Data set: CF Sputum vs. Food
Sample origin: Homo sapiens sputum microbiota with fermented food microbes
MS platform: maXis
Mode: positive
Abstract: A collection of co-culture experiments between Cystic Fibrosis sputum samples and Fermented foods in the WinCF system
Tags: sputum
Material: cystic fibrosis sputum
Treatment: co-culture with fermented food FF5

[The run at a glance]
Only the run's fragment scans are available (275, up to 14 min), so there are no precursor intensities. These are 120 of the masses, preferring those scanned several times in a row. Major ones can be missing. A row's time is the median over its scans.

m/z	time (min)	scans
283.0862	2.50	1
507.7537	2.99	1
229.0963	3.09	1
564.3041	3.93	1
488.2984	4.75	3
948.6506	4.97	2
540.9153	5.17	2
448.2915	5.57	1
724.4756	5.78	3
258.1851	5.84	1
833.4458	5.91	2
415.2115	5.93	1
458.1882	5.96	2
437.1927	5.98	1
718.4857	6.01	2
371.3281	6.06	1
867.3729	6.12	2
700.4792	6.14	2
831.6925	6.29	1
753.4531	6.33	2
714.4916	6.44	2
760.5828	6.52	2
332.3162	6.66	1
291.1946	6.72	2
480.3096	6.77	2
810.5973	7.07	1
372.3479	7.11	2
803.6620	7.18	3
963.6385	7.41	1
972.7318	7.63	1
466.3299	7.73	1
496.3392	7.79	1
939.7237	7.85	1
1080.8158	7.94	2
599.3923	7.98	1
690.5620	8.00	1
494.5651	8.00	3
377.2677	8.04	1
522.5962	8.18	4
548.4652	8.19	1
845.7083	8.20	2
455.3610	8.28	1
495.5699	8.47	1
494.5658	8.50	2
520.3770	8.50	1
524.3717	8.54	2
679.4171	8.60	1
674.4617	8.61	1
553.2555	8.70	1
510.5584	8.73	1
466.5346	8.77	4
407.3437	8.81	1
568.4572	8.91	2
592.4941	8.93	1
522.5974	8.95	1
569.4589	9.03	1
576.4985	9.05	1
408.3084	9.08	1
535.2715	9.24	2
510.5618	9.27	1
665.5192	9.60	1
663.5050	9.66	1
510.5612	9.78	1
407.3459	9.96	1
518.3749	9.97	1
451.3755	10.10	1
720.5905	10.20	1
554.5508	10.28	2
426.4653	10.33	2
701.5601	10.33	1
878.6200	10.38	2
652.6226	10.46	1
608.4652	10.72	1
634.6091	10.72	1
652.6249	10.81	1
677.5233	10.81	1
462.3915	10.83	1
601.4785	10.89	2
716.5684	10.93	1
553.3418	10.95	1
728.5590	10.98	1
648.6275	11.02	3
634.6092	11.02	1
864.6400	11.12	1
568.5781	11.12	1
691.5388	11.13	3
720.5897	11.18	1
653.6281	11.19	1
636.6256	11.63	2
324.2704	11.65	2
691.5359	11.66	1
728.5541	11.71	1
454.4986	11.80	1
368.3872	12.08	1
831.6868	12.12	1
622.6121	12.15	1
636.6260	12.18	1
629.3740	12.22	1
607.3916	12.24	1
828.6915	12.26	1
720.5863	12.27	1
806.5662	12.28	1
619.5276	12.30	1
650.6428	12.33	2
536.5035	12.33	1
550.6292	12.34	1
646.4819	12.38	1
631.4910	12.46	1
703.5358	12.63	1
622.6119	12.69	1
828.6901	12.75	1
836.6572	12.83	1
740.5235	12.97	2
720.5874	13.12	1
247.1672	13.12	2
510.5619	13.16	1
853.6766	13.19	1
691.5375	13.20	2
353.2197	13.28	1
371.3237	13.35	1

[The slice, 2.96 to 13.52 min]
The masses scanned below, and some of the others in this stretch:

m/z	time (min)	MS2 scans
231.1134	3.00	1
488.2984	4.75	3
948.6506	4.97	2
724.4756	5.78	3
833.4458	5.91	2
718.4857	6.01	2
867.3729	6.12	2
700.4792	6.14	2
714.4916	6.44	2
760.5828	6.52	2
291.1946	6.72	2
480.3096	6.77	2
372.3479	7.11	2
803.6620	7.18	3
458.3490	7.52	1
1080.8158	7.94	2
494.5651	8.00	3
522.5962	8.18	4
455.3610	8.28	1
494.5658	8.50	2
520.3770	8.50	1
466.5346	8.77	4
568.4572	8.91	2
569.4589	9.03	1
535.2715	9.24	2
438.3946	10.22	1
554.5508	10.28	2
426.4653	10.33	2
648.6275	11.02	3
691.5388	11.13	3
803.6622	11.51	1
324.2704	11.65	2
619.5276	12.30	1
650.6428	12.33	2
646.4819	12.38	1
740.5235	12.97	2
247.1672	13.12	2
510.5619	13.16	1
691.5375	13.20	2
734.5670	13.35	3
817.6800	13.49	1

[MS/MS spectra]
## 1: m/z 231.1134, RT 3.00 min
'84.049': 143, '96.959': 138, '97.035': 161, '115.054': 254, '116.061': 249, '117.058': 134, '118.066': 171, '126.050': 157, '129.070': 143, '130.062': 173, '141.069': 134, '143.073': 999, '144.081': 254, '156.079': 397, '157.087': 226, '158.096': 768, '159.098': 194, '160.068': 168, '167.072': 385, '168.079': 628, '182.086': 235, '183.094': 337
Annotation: Ion C13H15N2O2+, likely [M+H]+ of C13H14N2O2; structure open.

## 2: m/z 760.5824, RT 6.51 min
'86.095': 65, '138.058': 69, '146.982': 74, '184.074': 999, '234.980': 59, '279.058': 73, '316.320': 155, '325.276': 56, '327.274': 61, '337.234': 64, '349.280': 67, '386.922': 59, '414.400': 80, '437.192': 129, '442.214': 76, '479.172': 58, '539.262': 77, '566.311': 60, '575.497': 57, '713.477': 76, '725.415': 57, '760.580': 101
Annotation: Likely the lipid PC 34:1 (C42H82NO8P, [M+H]+). Estimated probability 0.75.

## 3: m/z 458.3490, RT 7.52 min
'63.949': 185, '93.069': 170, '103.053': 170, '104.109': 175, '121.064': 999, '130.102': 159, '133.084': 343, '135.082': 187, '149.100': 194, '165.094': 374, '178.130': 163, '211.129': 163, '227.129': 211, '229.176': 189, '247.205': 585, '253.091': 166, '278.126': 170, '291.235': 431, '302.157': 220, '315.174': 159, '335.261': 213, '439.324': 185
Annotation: Best ion formula, uncertain: C25H48NO6+. A better scan would help confirm this. Much of the strong signal is not assigned to this ion.

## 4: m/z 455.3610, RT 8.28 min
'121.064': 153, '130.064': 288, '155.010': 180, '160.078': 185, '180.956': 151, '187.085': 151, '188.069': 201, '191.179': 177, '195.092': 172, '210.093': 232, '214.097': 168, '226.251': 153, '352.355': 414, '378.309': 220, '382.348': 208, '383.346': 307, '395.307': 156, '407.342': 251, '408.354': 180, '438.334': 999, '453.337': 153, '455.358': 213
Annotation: Mass differences fit NH3 to 438.334. Best ion formula, uncertain: C29H47N2O2+. A better scan would help confirm this.

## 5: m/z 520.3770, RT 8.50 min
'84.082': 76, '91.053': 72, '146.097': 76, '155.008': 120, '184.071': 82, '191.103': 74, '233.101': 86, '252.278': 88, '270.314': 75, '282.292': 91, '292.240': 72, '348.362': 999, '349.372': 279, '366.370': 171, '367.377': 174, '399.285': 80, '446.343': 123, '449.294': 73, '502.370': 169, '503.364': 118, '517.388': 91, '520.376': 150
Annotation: Formula candidates: C34H50NO3+, score 0.58. Assuming C34H50NO3+: fragment formulas: 502.370 C34H48NO2+, 446.343 C31H44NO+, 146.097 C10H12N+.

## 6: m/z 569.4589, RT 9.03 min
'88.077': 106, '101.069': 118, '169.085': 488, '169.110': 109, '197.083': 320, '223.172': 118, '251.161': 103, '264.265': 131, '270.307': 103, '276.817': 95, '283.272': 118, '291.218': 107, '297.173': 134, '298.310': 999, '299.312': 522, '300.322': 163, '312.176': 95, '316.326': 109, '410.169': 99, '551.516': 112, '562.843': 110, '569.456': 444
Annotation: No annotation.

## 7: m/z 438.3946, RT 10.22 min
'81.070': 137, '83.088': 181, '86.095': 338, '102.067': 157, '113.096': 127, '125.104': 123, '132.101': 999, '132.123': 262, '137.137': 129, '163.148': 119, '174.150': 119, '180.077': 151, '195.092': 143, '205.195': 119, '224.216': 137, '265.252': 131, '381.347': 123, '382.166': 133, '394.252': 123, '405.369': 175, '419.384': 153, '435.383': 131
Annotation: Peaks explained: 265.252 C18H33O+, 205.195 C15H25+, 163.148 C12H19+, 113.096 C7H13O+, 81.070 C6H9+. Best ion formula, uncertain: C27H52NO3+.

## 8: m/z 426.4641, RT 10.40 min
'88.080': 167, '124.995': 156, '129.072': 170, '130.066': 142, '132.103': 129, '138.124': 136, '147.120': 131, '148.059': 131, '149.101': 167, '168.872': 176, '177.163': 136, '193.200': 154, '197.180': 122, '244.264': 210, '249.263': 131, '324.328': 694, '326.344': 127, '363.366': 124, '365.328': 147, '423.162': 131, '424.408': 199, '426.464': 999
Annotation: By mass alone: 132.103 C6H14NO2+, 130.066 C9H8N+.

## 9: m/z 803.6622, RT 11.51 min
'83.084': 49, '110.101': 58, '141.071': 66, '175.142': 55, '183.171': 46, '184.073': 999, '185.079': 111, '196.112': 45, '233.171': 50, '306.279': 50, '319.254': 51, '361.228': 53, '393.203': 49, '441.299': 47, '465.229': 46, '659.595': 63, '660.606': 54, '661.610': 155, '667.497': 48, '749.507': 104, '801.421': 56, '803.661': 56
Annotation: Tentatively the lipid SM 40:1;O3 (C45H91N2O7P, [M+H]+). Estimated probability 0.58.

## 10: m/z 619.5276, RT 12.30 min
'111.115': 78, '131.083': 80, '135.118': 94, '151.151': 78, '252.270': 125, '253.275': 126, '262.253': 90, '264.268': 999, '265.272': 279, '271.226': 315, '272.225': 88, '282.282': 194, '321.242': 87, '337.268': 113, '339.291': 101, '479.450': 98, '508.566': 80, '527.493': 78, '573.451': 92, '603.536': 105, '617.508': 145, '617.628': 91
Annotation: Formula candidates: C34H71N2O7+, score 0.45.

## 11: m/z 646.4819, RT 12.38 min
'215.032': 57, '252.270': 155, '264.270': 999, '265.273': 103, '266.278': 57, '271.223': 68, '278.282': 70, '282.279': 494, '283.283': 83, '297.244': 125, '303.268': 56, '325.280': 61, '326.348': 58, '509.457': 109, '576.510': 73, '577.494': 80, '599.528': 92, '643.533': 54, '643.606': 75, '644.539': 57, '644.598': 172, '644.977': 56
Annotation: Best ion formula, uncertain: C35H69NO7P+. Estimated probability 0.58. Likely class: Glycerophospholipids.

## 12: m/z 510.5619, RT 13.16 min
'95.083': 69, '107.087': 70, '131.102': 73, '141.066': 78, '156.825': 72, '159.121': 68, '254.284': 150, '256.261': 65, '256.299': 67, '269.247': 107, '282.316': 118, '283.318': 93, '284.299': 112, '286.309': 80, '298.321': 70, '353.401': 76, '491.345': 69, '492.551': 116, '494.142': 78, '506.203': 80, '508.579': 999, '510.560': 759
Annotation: Mass differences fit H2O to 492.551. Best ion formula, uncertain: C34H72NO+. A better scan would help confirm this.

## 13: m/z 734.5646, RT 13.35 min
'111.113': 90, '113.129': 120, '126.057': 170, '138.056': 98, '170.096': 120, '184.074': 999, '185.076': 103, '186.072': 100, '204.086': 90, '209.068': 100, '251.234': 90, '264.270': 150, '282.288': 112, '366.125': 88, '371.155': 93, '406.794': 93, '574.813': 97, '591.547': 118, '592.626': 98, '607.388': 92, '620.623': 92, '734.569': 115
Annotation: By mass alone: 170.096 C12H12N+, 138.056 C7H8NO2+.

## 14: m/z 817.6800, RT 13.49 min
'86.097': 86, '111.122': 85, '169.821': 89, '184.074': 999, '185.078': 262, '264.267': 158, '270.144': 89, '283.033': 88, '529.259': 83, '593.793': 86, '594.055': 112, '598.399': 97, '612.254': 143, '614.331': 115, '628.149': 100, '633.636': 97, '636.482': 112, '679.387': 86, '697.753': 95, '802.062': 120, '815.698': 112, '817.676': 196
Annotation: Likely the lipid PC O-38:2 (C46H90NO7P, [M+NH4]+).

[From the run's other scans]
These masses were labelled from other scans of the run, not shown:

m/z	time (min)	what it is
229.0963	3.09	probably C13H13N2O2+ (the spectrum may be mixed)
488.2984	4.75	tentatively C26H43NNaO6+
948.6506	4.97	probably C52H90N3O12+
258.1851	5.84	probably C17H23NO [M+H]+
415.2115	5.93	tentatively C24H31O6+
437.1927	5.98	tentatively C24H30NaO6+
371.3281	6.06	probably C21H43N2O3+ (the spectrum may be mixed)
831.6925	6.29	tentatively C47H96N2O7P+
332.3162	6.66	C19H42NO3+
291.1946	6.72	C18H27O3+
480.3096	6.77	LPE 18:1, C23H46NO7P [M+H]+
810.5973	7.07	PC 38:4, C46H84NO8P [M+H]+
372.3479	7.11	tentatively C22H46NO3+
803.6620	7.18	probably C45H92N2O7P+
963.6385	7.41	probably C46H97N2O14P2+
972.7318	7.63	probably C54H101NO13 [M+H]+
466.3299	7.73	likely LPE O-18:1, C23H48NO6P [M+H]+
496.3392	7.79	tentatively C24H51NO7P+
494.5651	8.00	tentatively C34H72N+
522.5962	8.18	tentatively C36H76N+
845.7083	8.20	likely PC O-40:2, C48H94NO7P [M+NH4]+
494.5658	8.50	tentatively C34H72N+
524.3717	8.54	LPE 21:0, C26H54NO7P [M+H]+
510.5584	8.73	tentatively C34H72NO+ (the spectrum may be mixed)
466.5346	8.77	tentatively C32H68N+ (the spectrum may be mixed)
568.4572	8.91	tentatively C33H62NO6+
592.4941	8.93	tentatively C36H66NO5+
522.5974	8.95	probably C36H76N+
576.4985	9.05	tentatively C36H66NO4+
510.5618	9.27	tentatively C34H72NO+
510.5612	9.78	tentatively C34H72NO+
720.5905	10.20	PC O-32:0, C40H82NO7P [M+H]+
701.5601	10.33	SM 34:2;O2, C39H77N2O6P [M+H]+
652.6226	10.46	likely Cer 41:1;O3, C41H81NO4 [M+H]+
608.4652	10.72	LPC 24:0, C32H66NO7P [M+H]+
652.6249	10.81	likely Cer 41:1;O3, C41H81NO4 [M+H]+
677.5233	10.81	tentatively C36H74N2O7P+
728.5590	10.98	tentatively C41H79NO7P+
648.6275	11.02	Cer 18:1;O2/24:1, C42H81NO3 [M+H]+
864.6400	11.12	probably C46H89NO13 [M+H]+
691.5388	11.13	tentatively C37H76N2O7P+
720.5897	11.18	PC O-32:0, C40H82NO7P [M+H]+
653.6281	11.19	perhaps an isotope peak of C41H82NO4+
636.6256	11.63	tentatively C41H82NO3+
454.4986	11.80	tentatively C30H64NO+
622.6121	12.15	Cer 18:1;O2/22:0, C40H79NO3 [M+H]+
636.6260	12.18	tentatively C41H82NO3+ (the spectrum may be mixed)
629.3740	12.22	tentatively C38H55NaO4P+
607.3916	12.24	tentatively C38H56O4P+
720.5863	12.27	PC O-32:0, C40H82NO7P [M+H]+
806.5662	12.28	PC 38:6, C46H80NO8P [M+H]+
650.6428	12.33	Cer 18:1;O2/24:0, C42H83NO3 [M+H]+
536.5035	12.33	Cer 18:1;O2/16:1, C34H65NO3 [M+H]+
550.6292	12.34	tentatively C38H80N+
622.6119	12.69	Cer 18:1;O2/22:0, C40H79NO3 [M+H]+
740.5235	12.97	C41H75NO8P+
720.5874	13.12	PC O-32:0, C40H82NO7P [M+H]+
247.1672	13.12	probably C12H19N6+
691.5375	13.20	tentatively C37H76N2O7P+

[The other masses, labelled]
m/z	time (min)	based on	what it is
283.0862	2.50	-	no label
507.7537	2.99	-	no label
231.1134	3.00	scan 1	probably C13H14N2O2 [M+H]+
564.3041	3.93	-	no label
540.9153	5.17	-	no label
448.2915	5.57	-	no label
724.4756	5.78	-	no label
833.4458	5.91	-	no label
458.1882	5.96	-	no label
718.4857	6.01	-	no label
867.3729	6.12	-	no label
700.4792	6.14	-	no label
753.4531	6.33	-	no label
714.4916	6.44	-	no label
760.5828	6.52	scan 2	likely PC 34:1, C42H82NO8P [M+H]+
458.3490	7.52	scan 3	tentatively C25H48NO6+ (the spectrum may be mixed)
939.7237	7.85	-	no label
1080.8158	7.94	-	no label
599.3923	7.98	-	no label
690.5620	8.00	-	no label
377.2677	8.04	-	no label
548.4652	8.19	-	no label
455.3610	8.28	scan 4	tentatively C29H47N2O2+
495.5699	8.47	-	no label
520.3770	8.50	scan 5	no label
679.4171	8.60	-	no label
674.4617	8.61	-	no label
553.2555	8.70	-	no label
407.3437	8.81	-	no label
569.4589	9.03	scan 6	no label
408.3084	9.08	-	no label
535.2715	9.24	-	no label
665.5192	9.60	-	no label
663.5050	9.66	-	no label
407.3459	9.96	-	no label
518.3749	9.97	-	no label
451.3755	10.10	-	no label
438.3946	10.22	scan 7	tentatively C27H52NO3+
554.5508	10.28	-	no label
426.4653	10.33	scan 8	no label
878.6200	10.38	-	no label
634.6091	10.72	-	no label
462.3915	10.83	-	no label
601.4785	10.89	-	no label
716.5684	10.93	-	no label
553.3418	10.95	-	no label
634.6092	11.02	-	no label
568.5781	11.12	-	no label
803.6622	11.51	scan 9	tentatively SM 40:1;O3, C45H91N2O7P [M+H]+
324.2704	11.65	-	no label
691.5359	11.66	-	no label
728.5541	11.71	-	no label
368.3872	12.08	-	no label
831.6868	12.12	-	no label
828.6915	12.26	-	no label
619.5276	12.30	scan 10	no label
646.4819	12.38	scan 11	tentatively C35H69NO7P+
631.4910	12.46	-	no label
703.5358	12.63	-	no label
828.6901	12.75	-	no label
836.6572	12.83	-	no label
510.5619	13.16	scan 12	tentatively C34H72NO+
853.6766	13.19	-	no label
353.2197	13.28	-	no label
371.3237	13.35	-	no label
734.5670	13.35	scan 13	no label
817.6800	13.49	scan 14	likely PC O-38:2, C46H90NO7P [M+NH4]+